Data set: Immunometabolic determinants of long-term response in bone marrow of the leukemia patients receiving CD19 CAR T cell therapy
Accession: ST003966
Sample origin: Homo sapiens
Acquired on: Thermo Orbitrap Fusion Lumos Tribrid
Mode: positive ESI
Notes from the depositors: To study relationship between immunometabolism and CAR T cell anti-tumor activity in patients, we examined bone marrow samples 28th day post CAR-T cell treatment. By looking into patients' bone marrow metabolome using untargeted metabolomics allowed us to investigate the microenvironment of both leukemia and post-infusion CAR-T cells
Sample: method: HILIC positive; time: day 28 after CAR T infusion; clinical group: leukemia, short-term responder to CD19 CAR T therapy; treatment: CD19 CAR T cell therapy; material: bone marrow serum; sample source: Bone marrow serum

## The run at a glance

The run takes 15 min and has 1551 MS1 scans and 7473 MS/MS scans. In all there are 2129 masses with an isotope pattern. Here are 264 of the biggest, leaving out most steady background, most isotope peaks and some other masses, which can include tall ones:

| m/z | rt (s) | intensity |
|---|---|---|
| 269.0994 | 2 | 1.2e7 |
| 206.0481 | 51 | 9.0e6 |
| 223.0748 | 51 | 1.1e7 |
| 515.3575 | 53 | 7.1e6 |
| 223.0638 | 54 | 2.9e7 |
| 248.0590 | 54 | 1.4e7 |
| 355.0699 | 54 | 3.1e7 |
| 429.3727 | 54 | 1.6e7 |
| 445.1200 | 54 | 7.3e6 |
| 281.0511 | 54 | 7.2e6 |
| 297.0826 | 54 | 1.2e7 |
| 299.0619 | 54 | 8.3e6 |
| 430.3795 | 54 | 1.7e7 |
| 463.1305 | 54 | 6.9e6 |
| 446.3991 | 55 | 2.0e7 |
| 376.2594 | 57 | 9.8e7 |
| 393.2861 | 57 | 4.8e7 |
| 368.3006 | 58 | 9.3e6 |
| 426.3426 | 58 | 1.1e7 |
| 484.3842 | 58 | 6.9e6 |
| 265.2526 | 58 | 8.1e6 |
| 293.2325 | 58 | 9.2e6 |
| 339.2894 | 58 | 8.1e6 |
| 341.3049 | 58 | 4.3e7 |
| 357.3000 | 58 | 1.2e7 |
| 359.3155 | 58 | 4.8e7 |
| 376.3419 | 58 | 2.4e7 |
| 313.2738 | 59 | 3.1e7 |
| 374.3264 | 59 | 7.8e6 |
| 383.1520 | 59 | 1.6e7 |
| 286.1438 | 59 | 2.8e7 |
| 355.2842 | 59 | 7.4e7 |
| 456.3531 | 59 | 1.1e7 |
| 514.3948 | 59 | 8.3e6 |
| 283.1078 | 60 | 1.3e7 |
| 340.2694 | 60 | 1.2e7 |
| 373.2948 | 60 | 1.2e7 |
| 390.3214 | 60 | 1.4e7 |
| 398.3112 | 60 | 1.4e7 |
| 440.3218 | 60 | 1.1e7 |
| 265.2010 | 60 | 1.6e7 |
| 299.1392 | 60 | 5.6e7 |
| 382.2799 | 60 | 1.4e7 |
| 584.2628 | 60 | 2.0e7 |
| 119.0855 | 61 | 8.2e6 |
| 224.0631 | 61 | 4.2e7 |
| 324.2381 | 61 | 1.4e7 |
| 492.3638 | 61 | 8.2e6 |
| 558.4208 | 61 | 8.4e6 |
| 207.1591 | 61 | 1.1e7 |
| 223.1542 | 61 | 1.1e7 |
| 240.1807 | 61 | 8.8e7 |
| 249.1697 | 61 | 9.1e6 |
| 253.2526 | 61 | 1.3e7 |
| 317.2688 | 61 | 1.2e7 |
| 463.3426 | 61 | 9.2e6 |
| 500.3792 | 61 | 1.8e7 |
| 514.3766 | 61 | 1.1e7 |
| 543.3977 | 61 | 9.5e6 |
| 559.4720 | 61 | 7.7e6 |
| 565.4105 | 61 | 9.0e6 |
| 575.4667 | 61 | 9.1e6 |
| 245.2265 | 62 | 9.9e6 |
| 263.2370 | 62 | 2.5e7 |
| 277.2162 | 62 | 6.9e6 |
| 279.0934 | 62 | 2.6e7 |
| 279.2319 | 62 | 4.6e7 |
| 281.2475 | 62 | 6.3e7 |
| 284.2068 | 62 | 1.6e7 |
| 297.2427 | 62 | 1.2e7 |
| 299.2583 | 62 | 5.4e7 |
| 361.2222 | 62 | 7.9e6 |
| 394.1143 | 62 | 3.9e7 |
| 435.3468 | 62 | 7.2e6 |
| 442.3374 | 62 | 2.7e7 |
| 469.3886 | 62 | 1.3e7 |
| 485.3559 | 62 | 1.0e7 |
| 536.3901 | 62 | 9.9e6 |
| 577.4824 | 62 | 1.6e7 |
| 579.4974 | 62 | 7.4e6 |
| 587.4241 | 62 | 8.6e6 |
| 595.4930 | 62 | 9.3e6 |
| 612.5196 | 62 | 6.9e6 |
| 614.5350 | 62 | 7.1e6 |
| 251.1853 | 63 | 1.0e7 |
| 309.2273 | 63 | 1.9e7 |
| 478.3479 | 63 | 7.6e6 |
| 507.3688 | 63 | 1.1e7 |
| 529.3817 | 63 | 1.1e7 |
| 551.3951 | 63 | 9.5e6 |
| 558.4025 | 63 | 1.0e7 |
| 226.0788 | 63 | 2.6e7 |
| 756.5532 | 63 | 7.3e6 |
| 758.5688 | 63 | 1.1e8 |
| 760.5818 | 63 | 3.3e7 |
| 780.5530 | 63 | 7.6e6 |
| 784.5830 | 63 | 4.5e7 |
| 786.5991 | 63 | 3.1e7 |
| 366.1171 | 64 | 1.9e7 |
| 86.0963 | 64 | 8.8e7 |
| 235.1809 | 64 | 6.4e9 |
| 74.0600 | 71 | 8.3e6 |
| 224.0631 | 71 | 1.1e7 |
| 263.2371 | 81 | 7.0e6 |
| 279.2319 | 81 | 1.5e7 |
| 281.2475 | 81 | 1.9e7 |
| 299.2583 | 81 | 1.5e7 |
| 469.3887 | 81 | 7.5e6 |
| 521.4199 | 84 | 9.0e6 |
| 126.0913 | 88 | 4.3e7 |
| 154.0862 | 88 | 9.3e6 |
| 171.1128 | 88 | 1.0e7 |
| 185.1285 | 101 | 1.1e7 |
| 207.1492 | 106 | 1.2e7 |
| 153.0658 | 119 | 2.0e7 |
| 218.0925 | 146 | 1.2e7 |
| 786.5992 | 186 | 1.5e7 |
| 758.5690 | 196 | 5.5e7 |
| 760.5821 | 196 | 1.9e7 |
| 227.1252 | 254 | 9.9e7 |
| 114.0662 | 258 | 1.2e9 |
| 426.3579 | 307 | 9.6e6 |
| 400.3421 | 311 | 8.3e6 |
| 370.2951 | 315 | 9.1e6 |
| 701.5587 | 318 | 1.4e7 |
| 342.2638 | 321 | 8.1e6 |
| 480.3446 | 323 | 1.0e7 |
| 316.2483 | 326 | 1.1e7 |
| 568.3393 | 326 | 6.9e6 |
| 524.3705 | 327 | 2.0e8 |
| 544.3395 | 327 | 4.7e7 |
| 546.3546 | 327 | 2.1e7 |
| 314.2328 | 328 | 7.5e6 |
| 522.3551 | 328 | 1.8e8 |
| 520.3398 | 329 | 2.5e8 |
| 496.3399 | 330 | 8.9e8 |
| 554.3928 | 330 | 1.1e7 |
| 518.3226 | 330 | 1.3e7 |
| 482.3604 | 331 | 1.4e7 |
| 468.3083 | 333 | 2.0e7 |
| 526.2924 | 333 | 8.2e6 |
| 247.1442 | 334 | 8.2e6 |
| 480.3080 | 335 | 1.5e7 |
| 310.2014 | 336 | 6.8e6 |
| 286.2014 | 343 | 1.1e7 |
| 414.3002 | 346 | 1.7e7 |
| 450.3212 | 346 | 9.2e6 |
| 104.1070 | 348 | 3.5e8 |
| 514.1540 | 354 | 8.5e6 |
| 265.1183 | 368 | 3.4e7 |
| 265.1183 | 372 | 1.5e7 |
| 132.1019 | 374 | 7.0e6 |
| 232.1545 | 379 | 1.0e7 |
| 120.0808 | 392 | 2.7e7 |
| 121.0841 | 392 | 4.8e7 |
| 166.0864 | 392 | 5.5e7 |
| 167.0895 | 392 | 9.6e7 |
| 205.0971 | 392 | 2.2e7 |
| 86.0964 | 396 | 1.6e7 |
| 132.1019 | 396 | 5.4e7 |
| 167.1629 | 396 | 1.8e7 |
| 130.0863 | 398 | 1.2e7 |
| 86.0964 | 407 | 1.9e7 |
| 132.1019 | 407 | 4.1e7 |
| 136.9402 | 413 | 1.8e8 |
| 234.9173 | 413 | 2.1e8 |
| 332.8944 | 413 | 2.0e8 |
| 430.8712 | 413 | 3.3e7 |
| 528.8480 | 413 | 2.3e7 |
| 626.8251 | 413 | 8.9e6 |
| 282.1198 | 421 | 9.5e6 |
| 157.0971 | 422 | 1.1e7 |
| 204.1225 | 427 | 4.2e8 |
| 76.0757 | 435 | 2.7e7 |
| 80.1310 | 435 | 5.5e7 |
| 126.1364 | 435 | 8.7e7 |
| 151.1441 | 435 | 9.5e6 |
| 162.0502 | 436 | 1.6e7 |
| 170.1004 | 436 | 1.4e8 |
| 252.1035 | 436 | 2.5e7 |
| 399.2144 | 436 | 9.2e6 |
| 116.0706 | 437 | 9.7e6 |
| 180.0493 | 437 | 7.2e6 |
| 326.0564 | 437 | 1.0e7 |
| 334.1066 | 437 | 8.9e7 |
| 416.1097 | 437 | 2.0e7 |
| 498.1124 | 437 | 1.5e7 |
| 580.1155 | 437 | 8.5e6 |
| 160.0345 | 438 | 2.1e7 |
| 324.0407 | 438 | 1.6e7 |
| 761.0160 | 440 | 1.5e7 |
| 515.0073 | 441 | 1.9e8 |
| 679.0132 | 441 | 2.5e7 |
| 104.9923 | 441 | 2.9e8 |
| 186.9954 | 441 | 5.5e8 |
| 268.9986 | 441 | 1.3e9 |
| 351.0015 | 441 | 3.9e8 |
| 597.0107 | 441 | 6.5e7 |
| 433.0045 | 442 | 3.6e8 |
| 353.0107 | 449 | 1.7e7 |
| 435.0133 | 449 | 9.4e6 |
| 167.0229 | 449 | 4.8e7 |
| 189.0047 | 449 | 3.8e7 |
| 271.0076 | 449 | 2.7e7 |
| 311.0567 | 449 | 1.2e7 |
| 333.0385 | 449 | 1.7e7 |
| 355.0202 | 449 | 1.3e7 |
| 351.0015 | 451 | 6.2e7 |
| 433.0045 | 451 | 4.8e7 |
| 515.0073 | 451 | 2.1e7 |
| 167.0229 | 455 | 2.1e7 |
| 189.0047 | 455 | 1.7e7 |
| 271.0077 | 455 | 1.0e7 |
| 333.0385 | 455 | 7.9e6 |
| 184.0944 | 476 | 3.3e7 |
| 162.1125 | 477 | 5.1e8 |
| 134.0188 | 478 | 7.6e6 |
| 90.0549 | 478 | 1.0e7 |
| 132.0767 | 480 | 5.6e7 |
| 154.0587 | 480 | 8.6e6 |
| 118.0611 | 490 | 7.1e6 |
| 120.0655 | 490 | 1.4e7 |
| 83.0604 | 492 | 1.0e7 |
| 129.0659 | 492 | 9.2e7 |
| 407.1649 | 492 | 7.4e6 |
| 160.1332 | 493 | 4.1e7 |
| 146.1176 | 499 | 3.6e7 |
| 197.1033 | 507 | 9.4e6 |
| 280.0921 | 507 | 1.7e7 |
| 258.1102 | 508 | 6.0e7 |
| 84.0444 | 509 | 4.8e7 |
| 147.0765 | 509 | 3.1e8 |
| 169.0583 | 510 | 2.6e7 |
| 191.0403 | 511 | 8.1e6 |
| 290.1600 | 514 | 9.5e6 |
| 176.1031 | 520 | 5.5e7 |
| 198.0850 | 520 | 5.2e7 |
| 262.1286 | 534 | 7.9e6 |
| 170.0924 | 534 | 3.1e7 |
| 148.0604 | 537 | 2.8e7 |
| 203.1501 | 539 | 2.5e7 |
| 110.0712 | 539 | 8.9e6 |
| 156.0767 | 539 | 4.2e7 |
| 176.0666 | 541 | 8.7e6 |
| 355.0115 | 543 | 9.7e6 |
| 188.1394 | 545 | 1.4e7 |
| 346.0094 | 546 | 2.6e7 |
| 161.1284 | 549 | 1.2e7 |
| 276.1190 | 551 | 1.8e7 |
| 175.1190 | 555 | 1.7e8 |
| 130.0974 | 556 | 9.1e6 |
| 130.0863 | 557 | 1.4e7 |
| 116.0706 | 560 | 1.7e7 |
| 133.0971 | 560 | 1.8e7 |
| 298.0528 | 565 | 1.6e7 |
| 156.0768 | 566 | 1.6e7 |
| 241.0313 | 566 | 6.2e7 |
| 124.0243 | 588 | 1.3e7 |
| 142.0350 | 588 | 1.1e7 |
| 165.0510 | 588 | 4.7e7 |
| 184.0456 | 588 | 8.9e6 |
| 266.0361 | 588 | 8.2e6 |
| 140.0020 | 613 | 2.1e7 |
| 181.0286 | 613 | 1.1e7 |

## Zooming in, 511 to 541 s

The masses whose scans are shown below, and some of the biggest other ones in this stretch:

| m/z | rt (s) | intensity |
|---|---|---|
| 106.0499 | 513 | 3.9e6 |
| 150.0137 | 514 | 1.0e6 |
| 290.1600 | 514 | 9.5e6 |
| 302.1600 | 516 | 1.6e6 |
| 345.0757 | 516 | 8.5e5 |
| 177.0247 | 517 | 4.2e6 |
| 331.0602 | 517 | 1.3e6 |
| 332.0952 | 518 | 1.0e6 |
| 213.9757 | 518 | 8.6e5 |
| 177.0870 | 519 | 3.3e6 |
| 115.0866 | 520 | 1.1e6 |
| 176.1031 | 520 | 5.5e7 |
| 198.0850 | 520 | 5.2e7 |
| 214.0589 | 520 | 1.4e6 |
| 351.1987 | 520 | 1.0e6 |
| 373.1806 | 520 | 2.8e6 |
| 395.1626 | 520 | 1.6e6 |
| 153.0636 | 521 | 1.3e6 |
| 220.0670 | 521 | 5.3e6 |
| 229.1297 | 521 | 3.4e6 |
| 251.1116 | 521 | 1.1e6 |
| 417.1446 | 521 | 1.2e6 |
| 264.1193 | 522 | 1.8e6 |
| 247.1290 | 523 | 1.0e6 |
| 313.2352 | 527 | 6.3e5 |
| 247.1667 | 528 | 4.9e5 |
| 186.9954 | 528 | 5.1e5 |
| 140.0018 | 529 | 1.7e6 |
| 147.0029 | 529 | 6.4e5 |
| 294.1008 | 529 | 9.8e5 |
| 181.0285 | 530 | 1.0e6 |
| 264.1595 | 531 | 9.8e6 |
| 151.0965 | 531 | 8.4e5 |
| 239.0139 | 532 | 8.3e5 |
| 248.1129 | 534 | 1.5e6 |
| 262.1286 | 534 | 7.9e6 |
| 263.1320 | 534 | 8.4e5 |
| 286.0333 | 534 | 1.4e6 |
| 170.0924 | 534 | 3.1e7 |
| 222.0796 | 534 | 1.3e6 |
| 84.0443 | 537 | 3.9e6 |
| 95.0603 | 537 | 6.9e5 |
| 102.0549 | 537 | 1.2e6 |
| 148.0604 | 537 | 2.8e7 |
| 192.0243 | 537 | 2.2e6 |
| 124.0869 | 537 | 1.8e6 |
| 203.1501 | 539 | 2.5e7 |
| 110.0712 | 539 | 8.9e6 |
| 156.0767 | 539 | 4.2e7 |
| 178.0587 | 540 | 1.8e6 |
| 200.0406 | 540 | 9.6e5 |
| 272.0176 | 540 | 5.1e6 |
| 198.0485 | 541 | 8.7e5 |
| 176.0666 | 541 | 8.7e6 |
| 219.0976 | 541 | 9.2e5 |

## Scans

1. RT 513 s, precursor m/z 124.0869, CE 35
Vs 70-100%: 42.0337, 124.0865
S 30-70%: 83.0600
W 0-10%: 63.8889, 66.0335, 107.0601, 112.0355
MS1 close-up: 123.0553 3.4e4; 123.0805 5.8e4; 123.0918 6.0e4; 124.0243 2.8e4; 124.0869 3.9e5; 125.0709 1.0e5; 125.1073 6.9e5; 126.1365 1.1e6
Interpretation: Ion formula C6H10N3+; adduct and structure open.
Peaks: 42.0337 C2H4N+ loss of C4H6N2; 83.0600 C4H7N2+ loss of C2H3N; 107.0601 C6H7N2+ loss of NH3; 124.0865 C6H10N3+ (precursor)

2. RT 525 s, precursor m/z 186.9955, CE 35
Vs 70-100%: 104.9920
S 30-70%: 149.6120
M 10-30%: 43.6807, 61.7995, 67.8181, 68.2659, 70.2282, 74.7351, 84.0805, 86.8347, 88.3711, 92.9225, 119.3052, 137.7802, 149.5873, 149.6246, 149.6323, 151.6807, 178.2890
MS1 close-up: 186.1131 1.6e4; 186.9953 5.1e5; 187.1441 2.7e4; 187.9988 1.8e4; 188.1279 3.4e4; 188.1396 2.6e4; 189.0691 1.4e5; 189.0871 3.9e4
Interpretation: Likely salt cluster ion: C4H6O4Na3+. A better scan would help confirm this.

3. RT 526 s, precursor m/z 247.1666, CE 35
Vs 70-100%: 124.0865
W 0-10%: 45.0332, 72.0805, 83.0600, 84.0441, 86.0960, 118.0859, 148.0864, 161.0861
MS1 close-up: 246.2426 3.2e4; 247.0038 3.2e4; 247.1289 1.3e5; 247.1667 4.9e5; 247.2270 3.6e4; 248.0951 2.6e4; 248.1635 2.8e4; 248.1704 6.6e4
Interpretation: Ion formula C12H19N6+; adduct and structure open. A better scan would help confirm this.
Peaks: 72.0805 C4H10N+ loss of C8H9N5; 124.0865 C6H10N3+ loss of C6H9N3

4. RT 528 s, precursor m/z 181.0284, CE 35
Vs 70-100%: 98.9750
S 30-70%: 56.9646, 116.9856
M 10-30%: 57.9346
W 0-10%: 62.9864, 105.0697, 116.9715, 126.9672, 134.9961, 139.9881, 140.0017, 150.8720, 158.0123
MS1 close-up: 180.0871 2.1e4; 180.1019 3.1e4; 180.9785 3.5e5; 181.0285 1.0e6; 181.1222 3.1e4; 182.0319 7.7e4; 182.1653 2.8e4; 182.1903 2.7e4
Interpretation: Reads as inorganic or metal-containing ion.

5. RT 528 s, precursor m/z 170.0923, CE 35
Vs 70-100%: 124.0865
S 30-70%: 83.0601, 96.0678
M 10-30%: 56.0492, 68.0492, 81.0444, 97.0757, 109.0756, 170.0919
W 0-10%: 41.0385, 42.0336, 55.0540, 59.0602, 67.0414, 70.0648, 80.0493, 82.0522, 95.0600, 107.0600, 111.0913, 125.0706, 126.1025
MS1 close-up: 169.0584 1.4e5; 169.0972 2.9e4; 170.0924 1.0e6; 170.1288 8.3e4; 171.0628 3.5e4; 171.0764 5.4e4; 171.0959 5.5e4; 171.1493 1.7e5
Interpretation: [M+H]+ of C7H11N3O2, probably 1-Methyl-L-histidine, Cn1cnc(CC(N)C(=O)O)c1.
Peaks: 42.0336 C2H4N+ loss of C5H8N2O2; 56.0492 C3H6N+ loss of C4H6N2O2; 68.0492 C4H6N+ loss of C3H6N2O2; 70.0648 C4H8N+ loss of C3H4N2O2; 81.0444 C4H5N2+ from *c1cn(C)cn1; 83.0601 C4H7N2+ from *c1cn(C)cn1; 95.0600 C5H7N2+ from *Cc1cn(C)cn1; 97.0757 C5H9N2+ from *Cc1cn(C)cn1; 109.0756 C6H9N2+ loss of CH3NO2; 111.0913 C6H11N2+ loss of CHNO2; 124.0865 C6H10N3+ loss of CH2O2; 170.0919 C7H12N3O2+ (precursor)
Ranked candidates for C7H11N3O2 [M+H]+: 1-Methyl-L-histidine, Cn1cnc(CC(N)C(=O)O)c1: 0.88; none of these: 0.12

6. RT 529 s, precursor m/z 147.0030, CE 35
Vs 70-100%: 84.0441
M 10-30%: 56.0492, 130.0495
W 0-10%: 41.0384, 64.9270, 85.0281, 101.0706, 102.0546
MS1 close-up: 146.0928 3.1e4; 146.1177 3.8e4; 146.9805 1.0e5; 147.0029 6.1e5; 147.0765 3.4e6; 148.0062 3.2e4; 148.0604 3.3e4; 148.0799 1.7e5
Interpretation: Unassigned. The spectrum may be mixed.

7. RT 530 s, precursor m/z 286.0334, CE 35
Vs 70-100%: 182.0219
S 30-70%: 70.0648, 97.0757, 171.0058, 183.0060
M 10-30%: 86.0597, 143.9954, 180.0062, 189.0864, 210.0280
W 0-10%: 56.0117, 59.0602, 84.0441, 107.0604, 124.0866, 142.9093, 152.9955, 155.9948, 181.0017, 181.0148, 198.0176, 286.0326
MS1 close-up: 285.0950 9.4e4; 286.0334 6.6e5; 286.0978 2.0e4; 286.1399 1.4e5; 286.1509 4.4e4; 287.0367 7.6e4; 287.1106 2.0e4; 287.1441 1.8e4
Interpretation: Low-mass fragments fit 107.0604 C6H7N2+, 86.0597 C4H8NO+, 84.0441 C4H6NO+, 70.0648 C4H8N+, 59.0602 C2H7N2+. Possible markers: 70.0648 (proline immonium). Formula candidates: C8H9N5O5P+ 0.25.

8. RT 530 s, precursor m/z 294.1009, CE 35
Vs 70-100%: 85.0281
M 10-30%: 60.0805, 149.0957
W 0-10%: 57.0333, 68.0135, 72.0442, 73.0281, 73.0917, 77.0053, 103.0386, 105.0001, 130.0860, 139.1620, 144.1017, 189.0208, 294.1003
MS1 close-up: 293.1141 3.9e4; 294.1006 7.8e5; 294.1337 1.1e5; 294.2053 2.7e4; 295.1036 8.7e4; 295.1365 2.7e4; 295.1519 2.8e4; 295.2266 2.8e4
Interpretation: C11H20NO6S+; most likely C11H19NO6S as [M+H]+. No structure assigned. Class: Fatty Acyls.
Peaks: 60.0805 C3H10N+; 85.0281 C4H5O2+; 103.0386 C4H7O3+ loss of C7H13NO3S; 105.0001 C3H5O2S+ loss of C8H15NO4; 144.1017 C7H14NO2+ loss of C4H6O4S; 149.0957 C10H13O+; 189.0208 C7H9O4S+ loss of C4H11NO2; 294.1003 C11H20NO6S+ (precursor)
Ranked candidates for C11H19NO6S [M+H]+: C[N+](C)(C)CC(CC(=O)[O-])OC(=O)CSCC(=O)O (in silico): 0.20; none of these: 0.80

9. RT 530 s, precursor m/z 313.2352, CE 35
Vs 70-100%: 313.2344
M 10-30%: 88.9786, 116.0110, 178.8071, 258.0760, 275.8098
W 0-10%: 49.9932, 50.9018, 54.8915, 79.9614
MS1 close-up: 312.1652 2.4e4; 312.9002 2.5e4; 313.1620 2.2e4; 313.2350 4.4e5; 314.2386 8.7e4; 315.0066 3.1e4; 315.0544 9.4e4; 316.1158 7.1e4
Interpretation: Ion formula C16H34NaO4+; adduct and structure open. Another ion of the same compound would help confirm this.

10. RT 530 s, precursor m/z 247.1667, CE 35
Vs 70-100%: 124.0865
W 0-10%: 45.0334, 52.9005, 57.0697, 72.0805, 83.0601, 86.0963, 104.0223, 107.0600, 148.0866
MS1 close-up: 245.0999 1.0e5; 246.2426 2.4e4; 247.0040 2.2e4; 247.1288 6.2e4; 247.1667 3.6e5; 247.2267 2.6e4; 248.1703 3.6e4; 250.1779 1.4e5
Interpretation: Best ion formula, uncertain: C12H19N6+.
Peaks: 86.0963 C5H12N+ loss of C7H7N5; 124.0865 C6H10N3+ loss of C6H9N3

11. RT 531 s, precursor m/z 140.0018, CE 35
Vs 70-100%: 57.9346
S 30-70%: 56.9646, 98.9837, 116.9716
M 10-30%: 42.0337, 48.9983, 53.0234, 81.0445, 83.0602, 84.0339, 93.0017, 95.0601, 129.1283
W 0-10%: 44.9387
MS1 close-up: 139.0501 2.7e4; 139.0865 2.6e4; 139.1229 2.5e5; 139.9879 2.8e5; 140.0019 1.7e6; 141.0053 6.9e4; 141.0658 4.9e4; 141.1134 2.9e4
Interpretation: Reads as inorganic or metal-containing ion.

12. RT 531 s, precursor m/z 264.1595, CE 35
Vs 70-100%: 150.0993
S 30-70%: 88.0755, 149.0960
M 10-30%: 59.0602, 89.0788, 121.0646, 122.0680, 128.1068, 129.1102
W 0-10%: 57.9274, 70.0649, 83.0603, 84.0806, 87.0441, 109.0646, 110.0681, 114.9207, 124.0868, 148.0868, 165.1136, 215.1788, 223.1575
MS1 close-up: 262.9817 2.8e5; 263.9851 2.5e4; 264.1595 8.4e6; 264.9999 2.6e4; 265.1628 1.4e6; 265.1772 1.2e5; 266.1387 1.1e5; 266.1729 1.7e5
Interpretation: C15H22NO3+; most likely C15H21NO3 as [M+H]+. No structure assigned. Much of the strong signal is not assigned to this ion.

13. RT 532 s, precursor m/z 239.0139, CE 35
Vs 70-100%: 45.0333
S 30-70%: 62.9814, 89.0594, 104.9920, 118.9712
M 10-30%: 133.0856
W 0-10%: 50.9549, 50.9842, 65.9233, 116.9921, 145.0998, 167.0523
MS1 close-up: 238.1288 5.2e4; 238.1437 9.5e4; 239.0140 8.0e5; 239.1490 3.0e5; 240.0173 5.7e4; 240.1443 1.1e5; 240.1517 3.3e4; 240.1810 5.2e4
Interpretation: Precursor loses C6H8O6 to 62.9814. Formula candidates: C7H12O5PS+ 0.12.

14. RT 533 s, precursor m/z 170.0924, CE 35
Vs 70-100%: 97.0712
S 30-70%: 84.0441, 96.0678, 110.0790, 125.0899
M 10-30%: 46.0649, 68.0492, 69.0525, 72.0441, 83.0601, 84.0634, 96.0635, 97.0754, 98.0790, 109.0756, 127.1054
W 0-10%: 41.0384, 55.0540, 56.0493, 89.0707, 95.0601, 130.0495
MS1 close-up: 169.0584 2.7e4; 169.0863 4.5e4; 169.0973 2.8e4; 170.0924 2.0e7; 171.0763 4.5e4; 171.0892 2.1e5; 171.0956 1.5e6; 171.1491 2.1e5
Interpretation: Ion formula C7H12N3O2+; adduct and structure open. Much of the strong signal is not assigned to this ion.

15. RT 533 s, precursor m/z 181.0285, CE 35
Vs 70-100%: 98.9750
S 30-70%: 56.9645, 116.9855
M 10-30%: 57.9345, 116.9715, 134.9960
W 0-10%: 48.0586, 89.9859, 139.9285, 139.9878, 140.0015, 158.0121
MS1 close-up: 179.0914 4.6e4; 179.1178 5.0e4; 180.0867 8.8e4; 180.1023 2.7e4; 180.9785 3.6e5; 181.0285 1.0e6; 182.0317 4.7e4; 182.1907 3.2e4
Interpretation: Reads as inorganic or metal-containing ion.

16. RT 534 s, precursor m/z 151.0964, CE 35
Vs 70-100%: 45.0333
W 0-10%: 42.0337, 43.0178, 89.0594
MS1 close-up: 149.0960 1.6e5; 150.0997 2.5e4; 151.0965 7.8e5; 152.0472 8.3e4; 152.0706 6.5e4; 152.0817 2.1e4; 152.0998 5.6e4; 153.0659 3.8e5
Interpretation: [M+H]+ of C6H14O4, probably Triethylene glycol, OCCOCCOCCO.
Peaks: 45.0333 C2H5O+ loss of C4H10O3; 89.0594 C4H9O2+ from *CCOCCO
Ranked candidates for C6H14O4 [M+H]+: Triethylene glycol, OCCOCCOCCO: 0.77; none of these: 0.23

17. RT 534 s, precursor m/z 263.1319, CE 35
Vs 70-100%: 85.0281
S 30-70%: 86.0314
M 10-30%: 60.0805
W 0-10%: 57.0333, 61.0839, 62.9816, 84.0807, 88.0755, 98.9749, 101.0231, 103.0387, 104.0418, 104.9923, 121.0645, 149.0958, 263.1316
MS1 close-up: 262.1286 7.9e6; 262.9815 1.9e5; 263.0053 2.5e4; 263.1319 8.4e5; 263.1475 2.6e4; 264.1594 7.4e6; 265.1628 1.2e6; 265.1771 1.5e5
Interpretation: A weak lead: CAR 4:1;O2, C11H19NO6, [M+H]+. The selected precursor is its M+1 isotope peak.

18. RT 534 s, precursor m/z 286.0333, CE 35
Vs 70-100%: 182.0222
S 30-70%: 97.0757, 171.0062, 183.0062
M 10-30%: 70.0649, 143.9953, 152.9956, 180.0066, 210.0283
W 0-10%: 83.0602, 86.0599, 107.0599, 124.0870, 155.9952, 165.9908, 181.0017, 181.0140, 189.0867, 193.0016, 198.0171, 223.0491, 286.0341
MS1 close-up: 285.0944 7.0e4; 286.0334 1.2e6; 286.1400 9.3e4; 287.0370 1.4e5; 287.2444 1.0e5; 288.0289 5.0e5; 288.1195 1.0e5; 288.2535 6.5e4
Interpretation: Low-mass fragments fit 86.0599 C4H8NO+, 70.0649 C4H8N+.

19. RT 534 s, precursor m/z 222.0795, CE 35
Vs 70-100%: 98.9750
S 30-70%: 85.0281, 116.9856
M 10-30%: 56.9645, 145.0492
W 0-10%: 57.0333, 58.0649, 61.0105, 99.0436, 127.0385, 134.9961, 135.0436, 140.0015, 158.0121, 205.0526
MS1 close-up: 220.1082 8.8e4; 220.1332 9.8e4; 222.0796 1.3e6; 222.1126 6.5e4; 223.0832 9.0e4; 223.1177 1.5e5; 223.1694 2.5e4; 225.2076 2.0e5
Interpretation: Best ion formula, uncertain: C8H16NO4S+. This spectrum alone may not be enough to confirm it.
Peaks: 57.0333 C3H5O+ loss of C5H11NO3S; 85.0281 C4H5O2+ loss of C4H11NO2S; 98.9750 H3O4S+ loss of C8H13N; 99.0436 C5H7O2+ loss of C3H9NO2S; 145.0492 C6H9O4+ loss of C2H7NS

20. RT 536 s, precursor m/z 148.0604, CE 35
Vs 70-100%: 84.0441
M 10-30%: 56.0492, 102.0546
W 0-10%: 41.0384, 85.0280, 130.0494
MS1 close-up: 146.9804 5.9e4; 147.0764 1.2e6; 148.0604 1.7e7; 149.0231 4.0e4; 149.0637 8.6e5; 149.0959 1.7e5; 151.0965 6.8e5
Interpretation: glutamic acid, C5H9NO4, [M+H]+, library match (level 2). SMILES NC(CCC(=O)O)C(=O)O. (Carboxylic acids and derivatives).
Peaks: 41.0384 C3H5+ loss of C2H5NO4; 56.0492 C3H6N+ loss of C2H4O4; 84.0441 C4H6NO+ loss of CH2O2 + H2O; 85.0280 C4H5O2+ loss of CH5NO2; 102.0546 C4H8NO2+ loss of CH2O2

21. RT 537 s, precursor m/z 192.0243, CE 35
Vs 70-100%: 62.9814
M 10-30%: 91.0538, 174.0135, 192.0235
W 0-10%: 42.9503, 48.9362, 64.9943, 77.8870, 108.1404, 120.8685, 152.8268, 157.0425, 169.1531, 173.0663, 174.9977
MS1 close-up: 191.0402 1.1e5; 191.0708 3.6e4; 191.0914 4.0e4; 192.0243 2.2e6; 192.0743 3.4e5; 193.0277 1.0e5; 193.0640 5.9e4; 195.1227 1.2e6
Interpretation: Elutes with scan 20, and together they fit one molecule, C5H9NO4, as [M+H]+ there and [M+2Na-H]+ here. Going by this scan only: Precursor loses H2O to 174.0135, C5H7NO3 to 62.9814.

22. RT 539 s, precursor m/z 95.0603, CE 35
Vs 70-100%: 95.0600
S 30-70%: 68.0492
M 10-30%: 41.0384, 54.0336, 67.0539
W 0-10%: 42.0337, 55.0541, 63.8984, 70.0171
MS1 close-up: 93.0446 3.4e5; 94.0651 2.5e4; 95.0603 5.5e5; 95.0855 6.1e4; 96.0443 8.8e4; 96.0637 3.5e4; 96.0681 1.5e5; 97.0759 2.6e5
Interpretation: Ion formula C5H7N2+; adduct and structure open.
Peaks: 41.0384 C3H5+ loss of C2H2N2; 42.0337 C2H4N+ loss of C3H3N; 54.0336 C3H4N+ loss of C2H3N; 55.0541 C4H7+ loss of CN2; 68.0492 C4H6N+ loss of HCN; 95.0600 C5H7N2+ (precursor)

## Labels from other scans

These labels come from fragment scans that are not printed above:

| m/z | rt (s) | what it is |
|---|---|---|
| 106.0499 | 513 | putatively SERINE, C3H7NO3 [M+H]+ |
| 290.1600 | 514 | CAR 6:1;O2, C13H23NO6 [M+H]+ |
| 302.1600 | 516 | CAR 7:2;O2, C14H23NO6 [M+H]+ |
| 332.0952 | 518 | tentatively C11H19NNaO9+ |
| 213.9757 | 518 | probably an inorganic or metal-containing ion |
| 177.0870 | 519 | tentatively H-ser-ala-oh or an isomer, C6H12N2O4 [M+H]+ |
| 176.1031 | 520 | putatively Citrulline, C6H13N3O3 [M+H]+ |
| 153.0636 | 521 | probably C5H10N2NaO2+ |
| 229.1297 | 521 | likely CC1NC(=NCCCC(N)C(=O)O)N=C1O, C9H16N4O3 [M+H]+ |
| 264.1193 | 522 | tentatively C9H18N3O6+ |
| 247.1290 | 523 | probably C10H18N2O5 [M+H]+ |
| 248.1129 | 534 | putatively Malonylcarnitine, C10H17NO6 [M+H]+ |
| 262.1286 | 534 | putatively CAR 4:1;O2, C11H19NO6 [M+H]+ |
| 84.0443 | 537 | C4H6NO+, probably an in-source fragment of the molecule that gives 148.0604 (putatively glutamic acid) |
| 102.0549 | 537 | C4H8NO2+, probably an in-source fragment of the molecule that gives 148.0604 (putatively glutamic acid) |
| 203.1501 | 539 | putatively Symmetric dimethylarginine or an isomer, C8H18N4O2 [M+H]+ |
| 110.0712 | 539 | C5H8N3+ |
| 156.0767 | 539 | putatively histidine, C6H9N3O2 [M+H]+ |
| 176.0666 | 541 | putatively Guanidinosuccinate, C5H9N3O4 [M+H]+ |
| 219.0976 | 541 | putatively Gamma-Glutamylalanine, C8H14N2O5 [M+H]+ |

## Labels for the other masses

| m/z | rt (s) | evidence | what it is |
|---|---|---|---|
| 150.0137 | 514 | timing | probably [M+2Na-H]+ of the molecule that gives 106.0499 (putatively SERINE) |
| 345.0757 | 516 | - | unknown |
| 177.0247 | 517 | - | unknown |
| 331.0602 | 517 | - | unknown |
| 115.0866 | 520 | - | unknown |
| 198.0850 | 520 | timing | probably [M+Na]+ of the molecule that gives 176.1031 (putatively Citrulline) |
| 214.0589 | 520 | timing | probably [M+K]+ of the molecule that gives 176.1031 (putatively Citrulline) |
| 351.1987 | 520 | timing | probably [2M+H]+ of the molecule that gives 176.1031 (putatively Citrulline) |
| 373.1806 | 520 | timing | probably [2M+Na]+ of the molecule that gives 176.1031 (putatively Citrulline) |
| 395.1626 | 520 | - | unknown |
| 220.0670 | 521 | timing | probably [M+2Na-H]+ of the molecule that gives 176.1031 (putatively Citrulline) |
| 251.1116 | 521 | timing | probably [M+Na]+ of the molecule that gives 229.1297 (likely CC1NC(=NCCCC(N)C(=O)O)N=C1O) |
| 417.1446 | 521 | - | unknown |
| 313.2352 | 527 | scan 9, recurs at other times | probably C16H34NaO4+ (perhaps background, or a peak's tail) |
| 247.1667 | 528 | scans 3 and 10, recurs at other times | probably C12H19N6+ (perhaps background, or a peak's tail) |
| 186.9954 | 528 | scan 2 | probably a salt cluster ion |
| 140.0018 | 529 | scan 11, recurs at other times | probably an inorganic or metal-containing ion (perhaps background, or a peak's tail) |
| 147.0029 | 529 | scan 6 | unknown |
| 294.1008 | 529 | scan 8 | probably C11H19NO6S [M+H]+ |
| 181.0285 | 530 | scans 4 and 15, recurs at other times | probably an inorganic or metal-containing ion (perhaps background, or a peak's tail) |
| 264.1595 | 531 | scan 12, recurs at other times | probably C15H21NO3 [M+H]+ (the spectrum may be mixed) (perhaps background, or a peak's tail) |
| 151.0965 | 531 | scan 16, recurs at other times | likely Triethylene glycol, C6H14O4 [M+H]+, usually a lab contaminant (perhaps background, or a peak's tail) |
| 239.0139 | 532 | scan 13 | unknown |
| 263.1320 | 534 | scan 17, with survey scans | probably an isotope peak of 262.1286 |
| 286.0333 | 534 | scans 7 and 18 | unknown |
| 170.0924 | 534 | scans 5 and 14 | likely 1-Methyl-L-histidine, C7H11N3O2 [M+H]+ |
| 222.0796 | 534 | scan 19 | tentatively C8H16NO4S+ |
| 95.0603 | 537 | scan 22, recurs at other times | C5H7N2+ (perhaps background, or a peak's tail) |
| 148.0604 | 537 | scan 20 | putatively glutamic acid, C5H9NO4 [M+H]+ |
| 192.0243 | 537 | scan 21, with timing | probably [M+2Na-H]+ of the molecule that gives 148.0604 (putatively glutamic acid) |
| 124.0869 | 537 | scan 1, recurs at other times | C6H10N3+ (perhaps background, or a peak's tail) |
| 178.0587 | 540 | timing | probably [M+Na]+ of the molecule that gives 156.0767 (putatively histidine) |
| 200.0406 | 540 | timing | probably [M+2Na-H]+ of the molecule that gives 156.0767 (putatively histidine) |
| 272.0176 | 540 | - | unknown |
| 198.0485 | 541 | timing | probably [M+Na]+ of the molecule that gives 176.0666 (putatively Guanidinosuccinate) |

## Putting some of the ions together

- At 513 s, 2 masses probably come from one molecule, putatively SERINE (C3H7NO3): 106.0499 [M+H]+ and 150.0137 [M+2Na-H]+.
- At 520 s, 6 masses probably come from one molecule, putatively Citrulline (C6H13N3O3): 176.1031 [M+H]+, 198.0850 [M+Na]+, 214.0589 [M+K]+, 220.0670 [M+2Na-H]+, 351.1987 [2M+H]+ and 373.1806 [2M+Na]+.
- At 521 s, 2 masses probably come from one molecule, likely CC1NC(=NCCCC(N)C(=O)O)N=C1O (C9H16N4O3): 229.1297 [M+H]+ and 251.1116 [M+Na]+.
- At 537 s, 4 masses probably come from one molecule, putatively glutamic acid (C5H9NO4): 148.0604 [M+H]+, 192.0243 [M+2Na-H]+, 84.0443 fragment and 102.0549 fragment.
- At 539 s, 3 masses probably come from one molecule, putatively histidine (C6H9N3O2): 156.0767 [M+H]+, 178.0587 [M+Na]+ and 200.0406 [M+2Na-H]+.
- At 541 s, 2 masses probably come from one molecule, putatively Guanidinosuccinate (C5H9N3O4): 176.0666 [M+H]+ and 198.0485 [M+Na]+.